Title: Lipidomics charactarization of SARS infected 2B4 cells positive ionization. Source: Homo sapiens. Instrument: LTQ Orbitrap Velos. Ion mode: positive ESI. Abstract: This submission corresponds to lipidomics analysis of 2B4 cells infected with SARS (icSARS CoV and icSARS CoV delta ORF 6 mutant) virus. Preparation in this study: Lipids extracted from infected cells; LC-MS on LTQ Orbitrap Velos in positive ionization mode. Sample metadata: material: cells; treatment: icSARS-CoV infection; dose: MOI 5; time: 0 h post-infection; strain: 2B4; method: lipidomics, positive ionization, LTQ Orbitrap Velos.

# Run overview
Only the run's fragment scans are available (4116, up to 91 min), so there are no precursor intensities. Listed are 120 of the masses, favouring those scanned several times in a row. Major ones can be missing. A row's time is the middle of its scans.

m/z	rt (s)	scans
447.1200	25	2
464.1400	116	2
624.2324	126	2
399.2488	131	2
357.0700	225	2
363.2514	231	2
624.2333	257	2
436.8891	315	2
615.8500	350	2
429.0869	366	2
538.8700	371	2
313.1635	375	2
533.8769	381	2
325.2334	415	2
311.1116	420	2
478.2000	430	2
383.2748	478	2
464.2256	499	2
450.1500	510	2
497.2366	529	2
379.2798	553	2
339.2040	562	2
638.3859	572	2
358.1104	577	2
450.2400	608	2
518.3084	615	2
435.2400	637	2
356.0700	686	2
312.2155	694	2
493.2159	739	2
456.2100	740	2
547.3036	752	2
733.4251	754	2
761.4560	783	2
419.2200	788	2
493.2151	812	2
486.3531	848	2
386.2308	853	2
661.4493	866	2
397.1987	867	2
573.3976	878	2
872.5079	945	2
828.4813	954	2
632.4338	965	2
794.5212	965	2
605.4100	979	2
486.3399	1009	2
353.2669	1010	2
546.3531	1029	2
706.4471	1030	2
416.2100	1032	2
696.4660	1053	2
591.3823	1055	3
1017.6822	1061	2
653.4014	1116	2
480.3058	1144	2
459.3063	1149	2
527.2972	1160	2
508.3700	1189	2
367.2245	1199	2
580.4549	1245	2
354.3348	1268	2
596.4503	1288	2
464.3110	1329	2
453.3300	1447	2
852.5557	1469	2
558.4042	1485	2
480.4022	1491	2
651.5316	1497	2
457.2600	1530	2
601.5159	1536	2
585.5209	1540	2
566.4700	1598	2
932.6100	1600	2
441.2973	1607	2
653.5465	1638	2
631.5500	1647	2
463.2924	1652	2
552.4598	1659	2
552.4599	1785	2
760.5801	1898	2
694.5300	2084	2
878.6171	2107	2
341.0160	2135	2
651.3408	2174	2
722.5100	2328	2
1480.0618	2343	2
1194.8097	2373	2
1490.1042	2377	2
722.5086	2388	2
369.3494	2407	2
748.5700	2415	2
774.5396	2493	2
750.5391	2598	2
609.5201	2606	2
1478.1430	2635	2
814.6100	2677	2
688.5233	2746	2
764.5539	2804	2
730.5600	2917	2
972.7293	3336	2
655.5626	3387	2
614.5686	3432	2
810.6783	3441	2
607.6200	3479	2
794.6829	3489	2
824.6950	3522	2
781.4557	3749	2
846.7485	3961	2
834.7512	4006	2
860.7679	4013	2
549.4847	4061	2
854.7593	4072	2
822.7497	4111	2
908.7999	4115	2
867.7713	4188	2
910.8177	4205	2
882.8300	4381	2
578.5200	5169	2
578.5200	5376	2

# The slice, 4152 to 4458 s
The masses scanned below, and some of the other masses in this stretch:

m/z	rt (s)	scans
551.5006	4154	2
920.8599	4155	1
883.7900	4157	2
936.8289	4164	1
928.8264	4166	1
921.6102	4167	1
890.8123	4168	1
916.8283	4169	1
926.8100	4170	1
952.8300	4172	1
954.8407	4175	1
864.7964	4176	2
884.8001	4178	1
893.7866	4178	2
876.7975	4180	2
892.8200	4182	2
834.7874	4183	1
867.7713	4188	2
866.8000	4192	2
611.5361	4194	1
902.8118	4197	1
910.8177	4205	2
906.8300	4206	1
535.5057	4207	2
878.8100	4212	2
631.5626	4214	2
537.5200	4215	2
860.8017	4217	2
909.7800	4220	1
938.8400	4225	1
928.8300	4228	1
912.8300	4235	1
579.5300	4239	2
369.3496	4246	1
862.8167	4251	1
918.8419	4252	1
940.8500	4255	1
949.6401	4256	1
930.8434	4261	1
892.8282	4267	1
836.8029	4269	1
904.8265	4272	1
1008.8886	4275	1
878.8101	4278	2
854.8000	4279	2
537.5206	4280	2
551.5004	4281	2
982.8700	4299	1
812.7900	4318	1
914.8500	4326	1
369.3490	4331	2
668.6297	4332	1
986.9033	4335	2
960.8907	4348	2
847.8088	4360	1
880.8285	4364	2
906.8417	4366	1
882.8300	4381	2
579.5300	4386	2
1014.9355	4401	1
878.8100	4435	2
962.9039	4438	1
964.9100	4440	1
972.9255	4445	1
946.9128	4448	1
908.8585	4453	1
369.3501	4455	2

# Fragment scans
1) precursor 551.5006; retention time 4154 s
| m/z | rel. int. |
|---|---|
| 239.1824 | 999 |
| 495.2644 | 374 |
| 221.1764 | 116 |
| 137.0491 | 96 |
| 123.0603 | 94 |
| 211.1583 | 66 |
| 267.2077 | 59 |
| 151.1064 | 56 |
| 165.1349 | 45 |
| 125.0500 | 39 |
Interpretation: Composition C35H67O4+; not identified further. This scan alone may not settle the call.

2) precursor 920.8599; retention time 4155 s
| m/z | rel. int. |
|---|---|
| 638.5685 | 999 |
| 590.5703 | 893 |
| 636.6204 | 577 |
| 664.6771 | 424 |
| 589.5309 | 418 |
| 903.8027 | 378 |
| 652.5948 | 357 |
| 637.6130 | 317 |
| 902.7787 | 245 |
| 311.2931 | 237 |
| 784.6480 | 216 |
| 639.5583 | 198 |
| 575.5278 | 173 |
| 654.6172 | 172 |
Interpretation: Composition C58H114NO6+; not identified further.

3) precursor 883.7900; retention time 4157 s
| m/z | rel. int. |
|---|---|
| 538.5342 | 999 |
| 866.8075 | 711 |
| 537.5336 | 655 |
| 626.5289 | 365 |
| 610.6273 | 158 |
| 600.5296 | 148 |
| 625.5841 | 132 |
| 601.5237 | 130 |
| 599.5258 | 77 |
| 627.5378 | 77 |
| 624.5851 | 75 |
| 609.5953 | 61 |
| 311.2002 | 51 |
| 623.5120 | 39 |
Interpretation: Ion formula probably C57H104NO5+. The selected precursor is its M+1 isotope peak.

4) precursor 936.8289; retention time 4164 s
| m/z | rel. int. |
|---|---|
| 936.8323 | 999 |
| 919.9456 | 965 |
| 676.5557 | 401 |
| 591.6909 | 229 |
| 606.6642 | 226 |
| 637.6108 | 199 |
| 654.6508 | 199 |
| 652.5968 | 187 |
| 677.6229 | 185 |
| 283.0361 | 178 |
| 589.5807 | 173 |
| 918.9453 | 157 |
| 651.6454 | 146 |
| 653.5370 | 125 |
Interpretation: Ion formula probably C61H110NO5+. Another ion of the same compound would help confirm this.

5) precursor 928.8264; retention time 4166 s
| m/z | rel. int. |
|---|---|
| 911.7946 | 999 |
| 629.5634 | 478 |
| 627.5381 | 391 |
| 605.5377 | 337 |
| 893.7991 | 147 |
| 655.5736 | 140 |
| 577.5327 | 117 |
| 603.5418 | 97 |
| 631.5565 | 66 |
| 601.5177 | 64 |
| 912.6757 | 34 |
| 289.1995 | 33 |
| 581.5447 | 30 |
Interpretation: Composition C59H110NO6+; not identified further.

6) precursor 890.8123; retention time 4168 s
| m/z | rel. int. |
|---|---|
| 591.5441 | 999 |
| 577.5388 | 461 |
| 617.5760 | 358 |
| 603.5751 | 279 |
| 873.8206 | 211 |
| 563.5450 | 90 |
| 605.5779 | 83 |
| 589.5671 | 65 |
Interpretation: Composition C56H108NO6+; not identified further. This scan alone may not settle the call.

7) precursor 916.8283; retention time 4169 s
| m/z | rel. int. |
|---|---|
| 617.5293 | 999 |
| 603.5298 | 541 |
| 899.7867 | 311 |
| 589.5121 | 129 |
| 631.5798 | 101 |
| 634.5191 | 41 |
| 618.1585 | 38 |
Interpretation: Composition C58H110NO6+; not identified further. This scan alone may not settle the call.

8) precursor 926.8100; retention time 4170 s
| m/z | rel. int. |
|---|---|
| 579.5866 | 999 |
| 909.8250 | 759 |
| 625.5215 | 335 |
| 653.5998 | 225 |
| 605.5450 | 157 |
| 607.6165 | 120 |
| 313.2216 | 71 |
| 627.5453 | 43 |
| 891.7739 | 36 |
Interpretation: Likely formula C59H104O6 ([M+NH4]+, ion C59H108NO6+).

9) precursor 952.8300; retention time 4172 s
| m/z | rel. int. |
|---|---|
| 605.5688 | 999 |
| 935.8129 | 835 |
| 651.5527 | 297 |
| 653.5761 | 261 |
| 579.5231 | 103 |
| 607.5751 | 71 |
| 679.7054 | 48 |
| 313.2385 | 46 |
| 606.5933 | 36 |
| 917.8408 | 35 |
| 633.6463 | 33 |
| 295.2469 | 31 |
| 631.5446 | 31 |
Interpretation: Ion formula probably C61H110NO6+. This scan alone may not settle the call. Estimated probability 0.85.
Assigned peaks:
- m/z 651.5527 C40H75O6+

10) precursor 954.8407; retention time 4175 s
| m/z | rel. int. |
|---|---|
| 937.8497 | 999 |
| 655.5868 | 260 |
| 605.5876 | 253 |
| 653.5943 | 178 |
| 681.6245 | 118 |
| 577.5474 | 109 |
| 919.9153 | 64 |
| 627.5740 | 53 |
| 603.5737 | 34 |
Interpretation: Ion formula probably C61H112NO6+.

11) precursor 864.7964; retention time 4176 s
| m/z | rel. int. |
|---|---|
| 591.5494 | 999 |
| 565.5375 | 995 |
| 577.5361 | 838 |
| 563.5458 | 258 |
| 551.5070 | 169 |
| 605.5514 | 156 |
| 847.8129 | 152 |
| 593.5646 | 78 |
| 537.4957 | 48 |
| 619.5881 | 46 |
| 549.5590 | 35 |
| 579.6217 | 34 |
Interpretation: Ion formula probably C54H106NO6+.

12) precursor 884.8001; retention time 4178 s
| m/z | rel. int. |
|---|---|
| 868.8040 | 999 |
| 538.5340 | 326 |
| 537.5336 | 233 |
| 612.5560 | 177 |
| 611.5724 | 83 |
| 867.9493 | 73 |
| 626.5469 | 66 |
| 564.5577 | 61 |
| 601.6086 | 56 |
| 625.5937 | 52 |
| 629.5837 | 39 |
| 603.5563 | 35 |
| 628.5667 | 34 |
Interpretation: Ion formula probably C57H106NO5+. Another ion of the same compound would help confirm this.

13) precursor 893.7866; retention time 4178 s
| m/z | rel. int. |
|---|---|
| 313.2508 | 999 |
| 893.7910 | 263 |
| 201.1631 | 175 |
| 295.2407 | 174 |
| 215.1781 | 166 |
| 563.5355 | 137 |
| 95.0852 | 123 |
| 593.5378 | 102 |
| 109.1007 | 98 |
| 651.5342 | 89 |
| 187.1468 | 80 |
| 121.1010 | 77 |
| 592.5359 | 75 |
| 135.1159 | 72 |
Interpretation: Low-mass fragments fit 135.1159 C10H15+, 121.1010 C9H13+, 109.1007 C8H13+, 95.0852 C7H11+.

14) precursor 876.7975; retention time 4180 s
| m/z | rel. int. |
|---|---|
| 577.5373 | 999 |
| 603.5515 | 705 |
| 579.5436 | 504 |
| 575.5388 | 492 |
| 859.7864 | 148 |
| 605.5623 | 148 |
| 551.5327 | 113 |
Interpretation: Ion formula probably C55H106NO6+.

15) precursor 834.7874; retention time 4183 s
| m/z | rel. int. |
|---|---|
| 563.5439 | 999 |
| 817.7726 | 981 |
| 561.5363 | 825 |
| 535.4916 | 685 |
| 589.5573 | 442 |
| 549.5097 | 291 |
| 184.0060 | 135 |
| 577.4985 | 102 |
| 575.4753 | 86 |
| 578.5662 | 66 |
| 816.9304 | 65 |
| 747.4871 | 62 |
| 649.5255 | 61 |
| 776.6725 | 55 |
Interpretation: Composition C53H104NO5+; not identified further.

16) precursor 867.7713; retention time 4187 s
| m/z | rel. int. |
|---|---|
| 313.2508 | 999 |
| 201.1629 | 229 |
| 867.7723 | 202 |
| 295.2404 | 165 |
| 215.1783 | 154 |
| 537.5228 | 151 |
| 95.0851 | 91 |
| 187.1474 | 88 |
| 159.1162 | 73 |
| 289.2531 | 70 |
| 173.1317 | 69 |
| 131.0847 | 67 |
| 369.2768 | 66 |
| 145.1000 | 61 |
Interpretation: Ion formula probably C57H103O5+. This scan alone may not settle the call. Estimated probability 0.66.
Assigned peaks:
- m/z 95.0851 C7H11+
- m/z 131.0847 C10H11+
- m/z 145.1000 C11H13+
- m/z 159.1162 C12H15+
- m/z 173.1317 C13H17+
- m/z 187.1474 C14H19+
- m/z 201.1629 C15H21+
- m/z 215.1783 C16H23+
- m/z 295.2404 C22H31+
- m/z 313.2508 C22H33O+
- m/z 369.2768 C25H37O2+
- m/z 537.5228 C35H69O3+
- m/z 867.7723 C57H103O5+ (precursor)

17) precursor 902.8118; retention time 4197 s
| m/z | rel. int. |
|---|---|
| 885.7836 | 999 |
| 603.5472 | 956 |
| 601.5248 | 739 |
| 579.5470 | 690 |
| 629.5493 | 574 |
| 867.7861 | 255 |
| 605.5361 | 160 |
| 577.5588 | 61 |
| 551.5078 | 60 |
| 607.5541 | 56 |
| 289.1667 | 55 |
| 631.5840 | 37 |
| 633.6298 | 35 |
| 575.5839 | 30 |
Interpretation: Composition C57H108NO6+; not identified further. Estimated probability 0.96.
Assigned peaks:
- m/z 605.5361 C38H71NO4+•
- m/z 629.5493 C41H73O4+
- m/z 885.7836 C57H105O6+ (NH3 lost)

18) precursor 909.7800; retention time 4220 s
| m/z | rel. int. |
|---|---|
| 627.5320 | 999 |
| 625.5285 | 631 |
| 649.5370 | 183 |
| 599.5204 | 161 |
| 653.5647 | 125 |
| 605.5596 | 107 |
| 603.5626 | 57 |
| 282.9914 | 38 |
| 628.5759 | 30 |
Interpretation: Likely formula C57H106O6 ([M+Na]+, ion C57H106NaO6+). Estimated probability 0.81. Likely class: Glycerolipids. This scan alone may not settle the call.
Assigned peaks:
- m/z 599.5204 C36H71O6+
- m/z 605.5596 C41H74NaO+
- m/z 653.5647 C38H78NaO6+

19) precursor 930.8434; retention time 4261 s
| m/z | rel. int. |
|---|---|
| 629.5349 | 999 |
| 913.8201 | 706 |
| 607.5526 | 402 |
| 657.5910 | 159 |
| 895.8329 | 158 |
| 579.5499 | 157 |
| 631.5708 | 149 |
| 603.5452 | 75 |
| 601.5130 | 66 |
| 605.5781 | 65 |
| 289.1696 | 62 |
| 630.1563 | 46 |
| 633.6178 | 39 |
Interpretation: Composition C59H112NO6+; not identified further. Estimated probability 1.00.
Assigned peaks:
- m/z 629.5349 C40H71NO4+•
- m/z 895.8329 C59H109NO4+•
- m/z 913.8201 C59H109O6+ (NH3 lost)

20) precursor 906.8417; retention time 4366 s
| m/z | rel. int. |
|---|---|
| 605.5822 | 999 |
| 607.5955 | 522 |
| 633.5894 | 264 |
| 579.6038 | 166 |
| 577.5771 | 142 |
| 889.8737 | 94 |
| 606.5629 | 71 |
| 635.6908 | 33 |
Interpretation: Ion formula probably C57H112NO6+.
Assigned peaks:
- m/z 579.6038 C39H79O2+
- m/z 605.5822 C40H77O3+

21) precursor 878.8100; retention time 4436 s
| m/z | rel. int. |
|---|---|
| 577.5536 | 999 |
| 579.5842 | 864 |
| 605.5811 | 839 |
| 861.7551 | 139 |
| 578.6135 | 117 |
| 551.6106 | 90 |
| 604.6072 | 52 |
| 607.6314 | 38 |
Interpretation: Ion formula probably C55H108NO6+.

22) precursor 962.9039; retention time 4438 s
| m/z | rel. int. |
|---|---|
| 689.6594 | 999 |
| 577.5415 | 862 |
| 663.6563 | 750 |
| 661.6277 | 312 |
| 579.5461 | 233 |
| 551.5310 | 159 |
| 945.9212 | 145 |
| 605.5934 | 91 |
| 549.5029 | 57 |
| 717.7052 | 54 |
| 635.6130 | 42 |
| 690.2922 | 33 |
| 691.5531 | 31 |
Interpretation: Ion formula probably C61H120NO6+.

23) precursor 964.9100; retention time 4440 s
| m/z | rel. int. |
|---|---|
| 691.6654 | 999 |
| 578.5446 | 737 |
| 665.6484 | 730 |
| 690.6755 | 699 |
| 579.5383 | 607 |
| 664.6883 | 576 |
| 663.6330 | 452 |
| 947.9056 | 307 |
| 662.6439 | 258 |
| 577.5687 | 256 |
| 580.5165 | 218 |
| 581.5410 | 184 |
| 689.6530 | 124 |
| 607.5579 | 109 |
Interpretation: Ion formula probably C61H120NO6+. The selected precursor is its M+2 isotope peak.

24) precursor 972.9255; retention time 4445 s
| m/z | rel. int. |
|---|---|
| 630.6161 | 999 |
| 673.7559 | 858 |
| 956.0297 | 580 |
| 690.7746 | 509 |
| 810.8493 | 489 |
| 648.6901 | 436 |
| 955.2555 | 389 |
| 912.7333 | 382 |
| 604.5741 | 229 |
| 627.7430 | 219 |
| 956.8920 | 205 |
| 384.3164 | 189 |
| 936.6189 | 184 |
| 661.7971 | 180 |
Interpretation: Ion formula probably C63H122NO5+.

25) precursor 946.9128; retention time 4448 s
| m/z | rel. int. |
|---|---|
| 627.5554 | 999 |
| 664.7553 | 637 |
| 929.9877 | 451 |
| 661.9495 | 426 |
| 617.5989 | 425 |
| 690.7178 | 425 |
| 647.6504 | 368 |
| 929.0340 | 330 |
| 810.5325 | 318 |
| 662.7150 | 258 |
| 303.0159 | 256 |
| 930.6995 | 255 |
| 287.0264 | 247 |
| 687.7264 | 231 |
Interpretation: Ion formula probably C61H120NO5+. This scan alone may not settle the call.

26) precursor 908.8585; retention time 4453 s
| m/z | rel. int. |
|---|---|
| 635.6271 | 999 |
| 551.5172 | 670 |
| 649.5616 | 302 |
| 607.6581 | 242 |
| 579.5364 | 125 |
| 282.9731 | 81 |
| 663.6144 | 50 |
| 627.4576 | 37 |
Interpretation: Ion formula probably C57H114NO6+.

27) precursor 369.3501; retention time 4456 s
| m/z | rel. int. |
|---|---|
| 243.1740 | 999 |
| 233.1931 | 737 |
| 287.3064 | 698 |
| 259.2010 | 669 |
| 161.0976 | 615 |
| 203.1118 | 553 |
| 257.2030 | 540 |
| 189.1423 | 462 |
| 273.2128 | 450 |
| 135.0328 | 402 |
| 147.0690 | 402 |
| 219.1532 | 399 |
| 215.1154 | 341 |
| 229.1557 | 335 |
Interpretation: Composition C27H45+; not identified further. This scan alone may not settle the call. Some main peaks are unassigned, so the spectrum may be mixed.

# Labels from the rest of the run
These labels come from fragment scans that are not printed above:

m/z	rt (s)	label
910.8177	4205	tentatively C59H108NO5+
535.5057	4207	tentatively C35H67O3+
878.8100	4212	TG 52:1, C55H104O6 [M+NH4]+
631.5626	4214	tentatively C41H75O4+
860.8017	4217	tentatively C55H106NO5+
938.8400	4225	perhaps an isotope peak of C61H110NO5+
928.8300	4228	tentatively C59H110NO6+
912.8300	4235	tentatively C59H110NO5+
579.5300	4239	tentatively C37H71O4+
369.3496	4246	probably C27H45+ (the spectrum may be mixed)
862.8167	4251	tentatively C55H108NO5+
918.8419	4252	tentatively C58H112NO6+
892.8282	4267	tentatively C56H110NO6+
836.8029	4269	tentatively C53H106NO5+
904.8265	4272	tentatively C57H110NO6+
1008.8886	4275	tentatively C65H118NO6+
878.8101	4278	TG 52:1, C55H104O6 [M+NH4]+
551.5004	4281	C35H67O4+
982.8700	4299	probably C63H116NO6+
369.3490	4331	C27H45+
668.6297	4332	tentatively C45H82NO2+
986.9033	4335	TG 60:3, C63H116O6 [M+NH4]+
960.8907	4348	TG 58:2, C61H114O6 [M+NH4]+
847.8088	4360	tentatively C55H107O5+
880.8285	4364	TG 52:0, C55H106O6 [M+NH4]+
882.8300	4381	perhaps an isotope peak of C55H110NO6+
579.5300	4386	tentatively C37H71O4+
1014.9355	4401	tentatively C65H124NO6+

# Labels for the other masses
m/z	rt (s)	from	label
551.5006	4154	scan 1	probably C35H67O4+
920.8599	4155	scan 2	probably C58H114NO6+
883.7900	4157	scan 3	perhaps an isotope peak of C57H104NO5+
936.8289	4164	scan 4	tentatively C61H110NO5+
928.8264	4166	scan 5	probably C59H110NO6+
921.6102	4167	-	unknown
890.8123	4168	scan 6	probably C56H108NO6+
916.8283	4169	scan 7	probably C58H110NO6+
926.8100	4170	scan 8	probably C59H104O6 [M+NH4]+
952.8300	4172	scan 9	tentatively C61H110NO6+
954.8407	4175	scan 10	tentatively C61H112NO6+
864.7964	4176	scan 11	tentatively C54H106NO6+
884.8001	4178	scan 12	tentatively C57H106NO5+
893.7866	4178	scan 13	unknown
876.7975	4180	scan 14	tentatively C55H106NO6+
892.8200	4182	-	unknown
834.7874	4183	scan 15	probably C53H104NO5+
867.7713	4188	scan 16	tentatively C57H103O5+
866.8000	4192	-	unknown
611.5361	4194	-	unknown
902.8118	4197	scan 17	C57H108NO6+
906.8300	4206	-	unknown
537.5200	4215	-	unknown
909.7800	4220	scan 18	probably C57H106O6 [M+Na]+
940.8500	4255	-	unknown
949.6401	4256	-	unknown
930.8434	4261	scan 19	C59H112NO6+
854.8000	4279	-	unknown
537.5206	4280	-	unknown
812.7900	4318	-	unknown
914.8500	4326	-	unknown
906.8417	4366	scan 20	tentatively C57H112NO6+
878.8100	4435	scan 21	tentatively C55H108NO6+
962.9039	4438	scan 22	tentatively C61H120NO6+
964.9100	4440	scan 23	perhaps an isotope peak of C61H120NO6+
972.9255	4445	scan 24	tentatively C63H122NO5+
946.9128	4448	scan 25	tentatively C61H120NO5+
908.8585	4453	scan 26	tentatively C57H114NO6+
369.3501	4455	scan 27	probably C27H45+ (the spectrum may be mixed)